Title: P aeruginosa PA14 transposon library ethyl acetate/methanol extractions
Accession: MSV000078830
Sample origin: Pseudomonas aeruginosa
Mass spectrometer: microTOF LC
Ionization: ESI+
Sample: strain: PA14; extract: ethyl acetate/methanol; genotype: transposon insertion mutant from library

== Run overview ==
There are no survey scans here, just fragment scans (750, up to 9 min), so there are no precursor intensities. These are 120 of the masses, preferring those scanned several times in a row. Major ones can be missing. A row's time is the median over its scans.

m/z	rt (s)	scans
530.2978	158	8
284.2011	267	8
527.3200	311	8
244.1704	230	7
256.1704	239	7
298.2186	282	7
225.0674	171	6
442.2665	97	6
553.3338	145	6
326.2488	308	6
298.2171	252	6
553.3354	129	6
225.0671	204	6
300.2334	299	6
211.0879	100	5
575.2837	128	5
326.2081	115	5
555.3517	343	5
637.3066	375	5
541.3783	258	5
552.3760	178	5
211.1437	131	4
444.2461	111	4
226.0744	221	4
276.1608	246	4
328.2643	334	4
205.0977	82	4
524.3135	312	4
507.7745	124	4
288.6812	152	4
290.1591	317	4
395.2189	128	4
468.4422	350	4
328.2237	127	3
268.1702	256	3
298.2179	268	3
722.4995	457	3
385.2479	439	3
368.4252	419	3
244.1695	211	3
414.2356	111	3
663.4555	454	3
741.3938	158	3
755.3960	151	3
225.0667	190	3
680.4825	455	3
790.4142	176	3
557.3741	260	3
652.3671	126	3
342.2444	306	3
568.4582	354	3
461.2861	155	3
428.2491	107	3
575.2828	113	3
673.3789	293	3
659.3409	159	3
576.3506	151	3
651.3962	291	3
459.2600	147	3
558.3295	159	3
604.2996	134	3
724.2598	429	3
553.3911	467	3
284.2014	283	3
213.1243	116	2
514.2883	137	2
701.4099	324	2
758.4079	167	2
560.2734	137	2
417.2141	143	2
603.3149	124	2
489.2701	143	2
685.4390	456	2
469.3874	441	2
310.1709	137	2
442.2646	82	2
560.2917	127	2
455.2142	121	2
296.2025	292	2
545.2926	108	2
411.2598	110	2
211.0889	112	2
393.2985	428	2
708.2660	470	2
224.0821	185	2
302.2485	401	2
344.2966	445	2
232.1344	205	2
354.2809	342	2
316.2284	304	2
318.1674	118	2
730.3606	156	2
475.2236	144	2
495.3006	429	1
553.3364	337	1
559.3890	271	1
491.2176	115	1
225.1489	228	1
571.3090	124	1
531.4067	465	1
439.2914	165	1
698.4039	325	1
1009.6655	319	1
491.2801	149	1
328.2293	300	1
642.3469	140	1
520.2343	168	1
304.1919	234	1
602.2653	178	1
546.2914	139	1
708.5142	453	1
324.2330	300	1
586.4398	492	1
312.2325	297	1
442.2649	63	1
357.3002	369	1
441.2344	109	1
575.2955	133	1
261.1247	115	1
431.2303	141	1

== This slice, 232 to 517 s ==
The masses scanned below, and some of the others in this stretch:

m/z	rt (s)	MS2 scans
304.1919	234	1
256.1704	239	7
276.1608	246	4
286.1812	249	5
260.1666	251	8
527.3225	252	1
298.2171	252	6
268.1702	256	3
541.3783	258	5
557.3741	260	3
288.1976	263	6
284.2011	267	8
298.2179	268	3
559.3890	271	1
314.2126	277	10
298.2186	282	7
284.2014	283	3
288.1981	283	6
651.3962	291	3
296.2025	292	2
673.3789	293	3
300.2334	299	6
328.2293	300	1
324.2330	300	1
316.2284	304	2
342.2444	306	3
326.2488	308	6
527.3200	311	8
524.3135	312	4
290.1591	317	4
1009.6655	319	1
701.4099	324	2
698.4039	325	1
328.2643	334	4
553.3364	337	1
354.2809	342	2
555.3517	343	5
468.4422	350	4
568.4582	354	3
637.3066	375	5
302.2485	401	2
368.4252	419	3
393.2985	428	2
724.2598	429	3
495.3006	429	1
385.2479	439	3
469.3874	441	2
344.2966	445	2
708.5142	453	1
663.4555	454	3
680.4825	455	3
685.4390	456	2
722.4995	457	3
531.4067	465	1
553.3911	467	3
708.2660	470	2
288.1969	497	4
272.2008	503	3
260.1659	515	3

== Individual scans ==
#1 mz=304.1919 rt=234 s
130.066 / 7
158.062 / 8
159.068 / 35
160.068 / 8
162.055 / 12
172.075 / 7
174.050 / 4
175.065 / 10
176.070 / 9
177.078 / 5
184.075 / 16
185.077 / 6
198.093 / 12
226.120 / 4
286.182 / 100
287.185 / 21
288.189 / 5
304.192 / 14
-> Best ion formula, uncertain: C18H26NO3+.
Peak formulas, by exact mass: 130.066 C9H8N+; 162.055 C9H8NO2+; 172.075 C11H10NO+; 176.070 C10H10NO2+; 286.182 C18H24NO2+ (loss of H2O); 304.192 C18H26NO3+ (precursor)

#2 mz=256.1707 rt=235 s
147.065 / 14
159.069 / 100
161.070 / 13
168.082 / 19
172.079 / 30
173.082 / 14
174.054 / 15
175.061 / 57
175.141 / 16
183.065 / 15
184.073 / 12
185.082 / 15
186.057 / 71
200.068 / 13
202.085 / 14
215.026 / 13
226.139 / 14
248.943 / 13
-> Reads as calcium adduct ion (CaC13H28O2+).

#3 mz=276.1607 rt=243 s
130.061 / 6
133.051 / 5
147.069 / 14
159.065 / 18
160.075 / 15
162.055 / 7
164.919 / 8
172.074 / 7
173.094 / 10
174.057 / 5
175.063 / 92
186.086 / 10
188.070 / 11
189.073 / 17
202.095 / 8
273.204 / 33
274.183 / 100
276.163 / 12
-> Composition C16H22NO3+; not identified further. This scan alone may not settle the call.

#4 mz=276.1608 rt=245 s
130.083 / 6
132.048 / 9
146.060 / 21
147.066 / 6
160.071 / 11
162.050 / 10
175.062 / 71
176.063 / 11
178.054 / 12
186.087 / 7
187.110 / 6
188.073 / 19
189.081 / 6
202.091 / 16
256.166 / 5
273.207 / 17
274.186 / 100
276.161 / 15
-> Composition C16H22NO3+; not identified further. This scan alone may not settle the call. Some main peaks are unassigned, so the spectrum may be mixed.

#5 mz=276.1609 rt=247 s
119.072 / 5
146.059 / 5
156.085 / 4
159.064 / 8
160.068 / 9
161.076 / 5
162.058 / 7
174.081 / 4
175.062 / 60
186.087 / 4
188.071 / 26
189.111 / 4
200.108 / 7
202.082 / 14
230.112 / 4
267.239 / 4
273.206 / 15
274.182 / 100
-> Likely formula C16H21NO3 ([M+H]+, ion C16H22NO3+). Some main peaks are unassigned, so the spectrum may be mixed.

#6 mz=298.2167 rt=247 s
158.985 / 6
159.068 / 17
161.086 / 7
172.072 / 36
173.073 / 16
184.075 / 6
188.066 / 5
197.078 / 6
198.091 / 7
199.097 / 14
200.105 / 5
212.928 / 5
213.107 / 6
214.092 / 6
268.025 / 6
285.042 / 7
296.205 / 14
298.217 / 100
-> Best ion formula, uncertain: C20H28NO+.

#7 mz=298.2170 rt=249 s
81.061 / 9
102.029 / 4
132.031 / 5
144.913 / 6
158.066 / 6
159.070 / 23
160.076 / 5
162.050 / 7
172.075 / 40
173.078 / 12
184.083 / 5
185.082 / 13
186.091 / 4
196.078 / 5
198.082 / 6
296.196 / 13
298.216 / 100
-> Likely formula C20H27NO ([M+H]+, ion C20H28NO+).

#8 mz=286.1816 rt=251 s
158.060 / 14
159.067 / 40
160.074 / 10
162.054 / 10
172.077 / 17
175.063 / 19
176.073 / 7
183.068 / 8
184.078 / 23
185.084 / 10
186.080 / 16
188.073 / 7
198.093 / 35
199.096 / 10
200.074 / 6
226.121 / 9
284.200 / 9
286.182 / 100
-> [M+H]+ of C18H23NO2; best candidate, uncertain: 1-hydroxy-2-(non-1-en-1-yl)quinolin-4-one, CCCCCCCC=Cc1cc(=O)c2ccccc2n1O. Class: Quinolines and derivatives.
Peak formulas, by exact mass: 158.060 C10H8NO+; 160.074 C10H10NO+; 162.054 C9H8NO2+; 172.077 C11H10NO+; 188.073 C11H10NO2+ (loss of C7H14); 198.093 C13H12NO+ (loss of C5H12O); 226.121 C15H16NO+ (loss of C3H8O); 286.182 C18H24NO2+ (precursor)
Structure candidates for C18H23NO2 [M+H]+, most likely first: 1-hydroxy-2-(non-1-en-1-yl)quinolin-4-one, CCCCCCCC=Cc1cc(=O)c2ccccc2n1O: 0.57; CCCCCC=CCc1c(C)c(O)c2ccccc2[n+]1[O-]: 0.17; not listed: 0.26

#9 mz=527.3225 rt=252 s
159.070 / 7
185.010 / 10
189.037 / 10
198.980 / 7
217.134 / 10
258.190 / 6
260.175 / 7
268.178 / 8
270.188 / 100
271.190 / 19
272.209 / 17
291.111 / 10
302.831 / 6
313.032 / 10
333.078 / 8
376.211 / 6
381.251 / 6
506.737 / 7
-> Best ion formula, uncertain: C26H48NaO9+. This scan alone may not settle the call. Some main peaks are unassigned, so the spectrum may be mixed.

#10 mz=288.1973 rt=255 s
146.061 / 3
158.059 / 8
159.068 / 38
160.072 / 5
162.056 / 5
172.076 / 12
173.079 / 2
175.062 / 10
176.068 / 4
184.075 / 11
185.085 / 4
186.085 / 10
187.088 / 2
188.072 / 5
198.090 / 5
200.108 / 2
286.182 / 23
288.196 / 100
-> Best ion formula, uncertain: C18H26NO2+.
Peak formulas, by exact mass: 146.061 C9H8NO+; 158.059 C10H8NO+; 162.056 C9H8NO2+; 172.076 C11H10NO+; 188.072 C11H10NO2+; 200.108 C13H14NO+ (loss of C5H12O); 288.196 C18H26NO2+ (precursor)

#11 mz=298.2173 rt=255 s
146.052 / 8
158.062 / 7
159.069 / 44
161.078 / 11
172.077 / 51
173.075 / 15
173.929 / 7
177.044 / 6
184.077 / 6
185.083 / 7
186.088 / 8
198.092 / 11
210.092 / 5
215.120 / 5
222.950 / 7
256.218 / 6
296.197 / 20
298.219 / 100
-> Likely formula C20H27NO ([M+H]+, ion C20H28NO+). Class: Quinolines and derivatives.
Peak formulas, by exact mass: 158.062 C10H8NO+; 172.077 C11H10NO+; 184.077 C12H10NO+; 198.092 C13H12NO+; 298.219 C20H28NO+ (precursor)
Structure candidates for C20H27NO [M+H]+, most likely first: 3-ethyl-2-non-2-enyl-1H-quinolin-4-one, CCCCCCC=CCc1[nH]c2ccccc2c(=O)c1CC: 0.15; 2-[(Z)-undec-4-enyl]-1H-quinolin-4-one, CCCCCCC=CCCCc1cc(=O)c2ccccc2[nH]1: 0.04; not listed: 0.81

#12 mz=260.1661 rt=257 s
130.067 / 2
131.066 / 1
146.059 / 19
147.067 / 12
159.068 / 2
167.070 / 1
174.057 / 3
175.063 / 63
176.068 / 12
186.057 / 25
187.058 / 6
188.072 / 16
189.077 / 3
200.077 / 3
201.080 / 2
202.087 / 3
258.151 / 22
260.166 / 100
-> [M+H]+ of C16H21NO2; best candidate, uncertain: 2-heptyl-3-hydroxy-4(1H)-Quinolone, CCCCCCCc1nc2ccccc2c(O)c1O.
Peak formulas, by exact mass: 146.059 C9H8NO+; 188.072 C11H10NO2+ (loss of C5H12); 202.087 C12H12NO2+ (loss of C4H10); 260.166 C16H22NO2+ (precursor)
Structure candidates for C16H21NO2 [M+H]+, most likely first: 2-heptyl-3-hydroxy-4(1H)-Quinolone, CCCCCCCc1nc2ccccc2c(O)c1O: 0.52; not listed: 0.48

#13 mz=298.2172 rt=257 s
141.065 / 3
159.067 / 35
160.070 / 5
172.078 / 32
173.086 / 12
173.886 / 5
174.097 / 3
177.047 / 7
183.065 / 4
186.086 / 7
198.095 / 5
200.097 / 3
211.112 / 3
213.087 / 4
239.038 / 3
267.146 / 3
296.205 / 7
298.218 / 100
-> Best ion formula, uncertain: C20H28NO+. This scan alone may not settle the call.
Peak formulas, by exact mass: 172.078 C11H10NO+; 211.112 C15H15O+ (loss of C5H13N); 298.218 C20H28NO+ (precursor)

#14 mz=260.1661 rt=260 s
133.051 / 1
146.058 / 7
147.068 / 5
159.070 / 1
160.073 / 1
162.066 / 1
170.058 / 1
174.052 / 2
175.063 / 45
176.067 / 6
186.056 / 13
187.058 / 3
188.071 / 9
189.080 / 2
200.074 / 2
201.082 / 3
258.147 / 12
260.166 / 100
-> Likely formula C16H21NO2 ([M+H]+, ion C16H22NO2+).
Peak formulas, by exact mass: 146.058 C9H8NO+; 188.071 C11H10NO2+ (loss of C5H12); 260.166 C16H22NO2+ (precursor)
Structure candidates for C16H21NO2 [M+H]+, most likely first: 2-heptyl-3-hydroxy-4(1H)-Quinolone, CCCCCCCc1nc2ccccc2c(O)c1O: 0.38; not listed: 0.62

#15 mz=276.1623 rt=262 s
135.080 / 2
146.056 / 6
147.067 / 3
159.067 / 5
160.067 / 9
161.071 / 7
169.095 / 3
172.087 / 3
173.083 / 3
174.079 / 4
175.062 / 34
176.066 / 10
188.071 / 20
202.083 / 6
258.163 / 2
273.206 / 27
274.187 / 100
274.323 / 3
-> Best ion formula, uncertain: C16H22NO3+. This scan alone may not settle the call. Some main peaks are unassigned, so the spectrum may be mixed.

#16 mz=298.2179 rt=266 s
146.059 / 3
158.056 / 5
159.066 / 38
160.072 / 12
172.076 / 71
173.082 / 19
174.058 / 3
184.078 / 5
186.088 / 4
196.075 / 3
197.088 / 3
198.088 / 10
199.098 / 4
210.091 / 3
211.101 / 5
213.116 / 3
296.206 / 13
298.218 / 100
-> [M+H]+ of C20H27NO; a weak lead is CCCCCCCCC=CCc1cc(=O)c2ccccc2[nH]1 or something close to it. Class: Quinolines and derivatives.
Peak formulas, by exact mass: 146.059 C9H8NO+; 172.076 C11H10NO+; 184.078 C12H10NO+; 298.218 C20H28NO+ (precursor)

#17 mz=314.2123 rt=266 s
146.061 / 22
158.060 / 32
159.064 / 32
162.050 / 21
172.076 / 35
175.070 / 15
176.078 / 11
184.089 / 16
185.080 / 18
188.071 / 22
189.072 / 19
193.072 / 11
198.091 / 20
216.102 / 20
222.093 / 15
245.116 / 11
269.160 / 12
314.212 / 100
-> Composition C20H28NO2+; not identified further.

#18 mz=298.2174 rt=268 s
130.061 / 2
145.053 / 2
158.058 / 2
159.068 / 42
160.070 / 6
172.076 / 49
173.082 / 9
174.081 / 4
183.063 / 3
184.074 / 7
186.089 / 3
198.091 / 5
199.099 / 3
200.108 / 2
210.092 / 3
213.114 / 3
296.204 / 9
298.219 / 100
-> [M+H]+ of C20H27NO; a weak lead is CCCCCCCCC=CCc1cc(=O)c2ccccc2[nH]1 or something close to it. Class: Quinolines and derivatives.
Peak formulas, by exact mass: 172.076 C11H10NO+; 198.091 C13H12NO+; 200.108 C13H14NO+ (loss of C7H14); 298.219 C20H28NO+ (precursor)

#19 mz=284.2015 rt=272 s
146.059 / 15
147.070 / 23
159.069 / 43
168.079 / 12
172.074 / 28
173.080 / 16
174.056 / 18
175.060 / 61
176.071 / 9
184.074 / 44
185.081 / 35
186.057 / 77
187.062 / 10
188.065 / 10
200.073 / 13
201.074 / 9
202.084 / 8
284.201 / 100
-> Reads as calcium adduct ion (CaC13H30N3O+).

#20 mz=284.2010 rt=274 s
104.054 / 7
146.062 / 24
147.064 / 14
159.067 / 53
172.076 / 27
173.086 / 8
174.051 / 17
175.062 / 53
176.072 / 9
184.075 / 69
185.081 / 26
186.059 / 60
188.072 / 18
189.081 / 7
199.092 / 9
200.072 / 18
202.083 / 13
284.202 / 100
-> Reads as calcium adduct ion (CaC13H30N3O+).

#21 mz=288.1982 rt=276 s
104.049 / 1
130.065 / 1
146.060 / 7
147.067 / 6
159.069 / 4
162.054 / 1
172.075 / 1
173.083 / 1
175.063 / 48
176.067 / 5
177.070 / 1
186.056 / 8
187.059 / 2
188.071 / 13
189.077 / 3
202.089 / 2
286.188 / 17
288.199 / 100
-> Reads as magnesium adduct ion (MgC14H29N2ONa+).

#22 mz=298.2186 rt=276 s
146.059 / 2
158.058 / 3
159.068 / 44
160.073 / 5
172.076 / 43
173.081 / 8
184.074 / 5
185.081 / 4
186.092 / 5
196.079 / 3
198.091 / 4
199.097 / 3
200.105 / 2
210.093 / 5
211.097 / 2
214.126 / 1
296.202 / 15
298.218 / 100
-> [M+H]+ of C20H27NO; a weak lead is CCCCCCCCC=CCc1cc(=O)c2ccccc2[nH]1 or something close to it.
Peak formulas, by exact mass: 146.059 C9H8NO+; 158.058 C10H8NO+; 172.076 C11H10NO+; 186.092 C12H12NO+; 198.091 C13H12NO+; 298.218 C20H28NO+ (precursor)

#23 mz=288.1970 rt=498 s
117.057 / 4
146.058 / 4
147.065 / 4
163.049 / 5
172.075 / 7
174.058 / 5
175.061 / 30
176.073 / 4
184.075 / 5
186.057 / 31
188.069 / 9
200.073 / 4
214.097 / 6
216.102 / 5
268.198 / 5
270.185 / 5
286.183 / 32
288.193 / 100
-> Composition C18H26NO2+; not identified further.

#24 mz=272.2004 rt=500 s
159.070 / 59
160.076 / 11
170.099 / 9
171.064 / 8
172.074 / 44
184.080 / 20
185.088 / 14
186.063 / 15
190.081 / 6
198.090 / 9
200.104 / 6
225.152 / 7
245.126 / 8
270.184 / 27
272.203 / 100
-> Composition C18H26NO+; not identified further.

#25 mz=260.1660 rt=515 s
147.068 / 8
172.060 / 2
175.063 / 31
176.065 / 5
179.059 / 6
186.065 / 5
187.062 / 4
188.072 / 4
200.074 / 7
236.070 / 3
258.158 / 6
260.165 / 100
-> [M+H]+ of C16H21NO2; best candidate, uncertain: 2-heptyl-3-hydroxy-4(1H)-Quinolone, CCCCCCCc1nc2ccccc2c(O)c1O.
Peak formulas, by exact mass: 188.072 C11H10NO2+ (loss of C5H12)
Structure candidates for C16H21NO2 [M+H]+, most likely first: 2-heptyl-3-hydroxy-4(1H)-Quinolone, CCCCCCCc1nc2ccccc2c(O)c1O: 0.67; not listed: 0.33

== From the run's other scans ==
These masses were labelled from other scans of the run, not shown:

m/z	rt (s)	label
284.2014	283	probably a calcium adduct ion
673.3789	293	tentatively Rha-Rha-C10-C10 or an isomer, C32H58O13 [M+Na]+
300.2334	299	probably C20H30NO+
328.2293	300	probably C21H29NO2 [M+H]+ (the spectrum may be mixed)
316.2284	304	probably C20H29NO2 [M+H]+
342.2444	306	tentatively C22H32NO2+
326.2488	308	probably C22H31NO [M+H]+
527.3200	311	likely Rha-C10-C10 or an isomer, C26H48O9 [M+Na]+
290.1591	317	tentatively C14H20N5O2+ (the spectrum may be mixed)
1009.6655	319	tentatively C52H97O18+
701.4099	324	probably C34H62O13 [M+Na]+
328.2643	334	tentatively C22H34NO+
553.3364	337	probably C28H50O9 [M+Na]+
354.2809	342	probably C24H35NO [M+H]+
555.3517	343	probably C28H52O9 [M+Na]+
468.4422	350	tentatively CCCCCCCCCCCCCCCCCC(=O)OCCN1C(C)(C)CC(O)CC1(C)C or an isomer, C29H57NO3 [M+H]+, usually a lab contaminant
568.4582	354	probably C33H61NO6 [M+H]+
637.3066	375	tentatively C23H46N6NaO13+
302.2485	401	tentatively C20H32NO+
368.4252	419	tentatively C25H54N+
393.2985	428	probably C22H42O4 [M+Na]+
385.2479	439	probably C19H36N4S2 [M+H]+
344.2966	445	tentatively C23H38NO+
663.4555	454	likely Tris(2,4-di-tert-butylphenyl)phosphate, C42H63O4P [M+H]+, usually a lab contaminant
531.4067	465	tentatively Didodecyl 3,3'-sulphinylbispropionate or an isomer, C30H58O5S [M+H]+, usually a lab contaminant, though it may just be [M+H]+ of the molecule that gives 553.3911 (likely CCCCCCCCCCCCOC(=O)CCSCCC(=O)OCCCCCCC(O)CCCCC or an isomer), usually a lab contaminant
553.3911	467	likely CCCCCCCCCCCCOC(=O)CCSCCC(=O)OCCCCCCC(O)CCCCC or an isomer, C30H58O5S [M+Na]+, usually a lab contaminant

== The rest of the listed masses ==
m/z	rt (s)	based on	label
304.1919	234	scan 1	tentatively C18H26NO3+
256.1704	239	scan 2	probably a calcium adduct ion
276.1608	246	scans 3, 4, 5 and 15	probably C16H21NO3 [M+H]+ (the spectrum may be mixed)
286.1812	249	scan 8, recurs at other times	tentatively 1-hydroxy-2-(non-1-en-1-yl)quinolin-4-one, C18H23NO2 [M+H]+ (perhaps background, or a peak's tail)
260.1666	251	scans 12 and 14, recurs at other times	tentatively 2-heptyl-3-hydroxy-4(1H)-Quinolone, C16H21NO2 [M+H]+ (perhaps background, or a peak's tail)
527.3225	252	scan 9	tentatively C26H48NaO9+ (the spectrum may be mixed)
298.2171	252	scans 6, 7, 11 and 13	probably C20H27NO [M+H]+
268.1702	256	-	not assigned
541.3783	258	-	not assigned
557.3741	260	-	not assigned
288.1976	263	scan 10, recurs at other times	tentatively C18H26NO2+ (perhaps background, or a peak's tail)
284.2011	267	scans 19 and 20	probably a calcium adduct ion
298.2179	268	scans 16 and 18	tentatively CCCCCCCCC=CCc1cc(=O)c2ccccc2[nH]1 or an isomer, C20H27NO [M+H]+
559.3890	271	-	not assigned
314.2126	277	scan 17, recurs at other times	probably C20H28NO2+ (perhaps background, or a peak's tail)
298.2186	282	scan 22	tentatively CCCCCCCCC=CCc1cc(=O)c2ccccc2[nH]1 or an isomer, C20H27NO [M+H]+
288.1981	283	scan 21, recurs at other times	probably a magnesium adduct ion (perhaps background, or a peak's tail)
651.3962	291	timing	probably [M+H]+ of the molecule that gives 673.3789 (tentatively Rha-Rha-C10-C10 or an isomer)
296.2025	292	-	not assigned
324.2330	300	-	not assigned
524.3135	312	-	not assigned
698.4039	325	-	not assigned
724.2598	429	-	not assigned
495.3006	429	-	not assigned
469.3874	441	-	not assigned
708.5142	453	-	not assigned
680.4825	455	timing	probably [M+NH4]+ of the molecule that gives 663.4555 (likely Tris(2,4-di-tert-butylphenyl)phosphate), usually a lab contaminant
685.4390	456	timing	probably [M+Na]+ of the molecule that gives 663.4555 (likely Tris(2,4-di-tert-butylphenyl)phosphate), usually a lab contaminant
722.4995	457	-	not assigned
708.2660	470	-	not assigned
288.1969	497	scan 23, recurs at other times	probably C18H26NO2+ (perhaps background, or a peak's tail)
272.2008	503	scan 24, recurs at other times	probably C18H26NO+ (perhaps background, or a peak's tail)
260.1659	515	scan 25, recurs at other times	tentatively 2-heptyl-3-hydroxy-4(1H)-Quinolone, C16H21NO2 [M+H]+ (perhaps background, or a peak's tail)

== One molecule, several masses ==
- At 293 s, 2 masses probably come from one molecule, tentatively Rha-Rha-C10-C10 or an isomer (C32H58O13): 673.3789 [M+Na]+ and 651.3962 [M+H]+.
- At 454 s, 3 masses probably come from one molecule, likely Tris(2,4-di-tert-butylphenyl)phosphate (C42H63O4P), usually a lab contaminant: 663.4555 [M+H]+, 685.4390 [M+Na]+ and 680.4825 [M+NH4]+.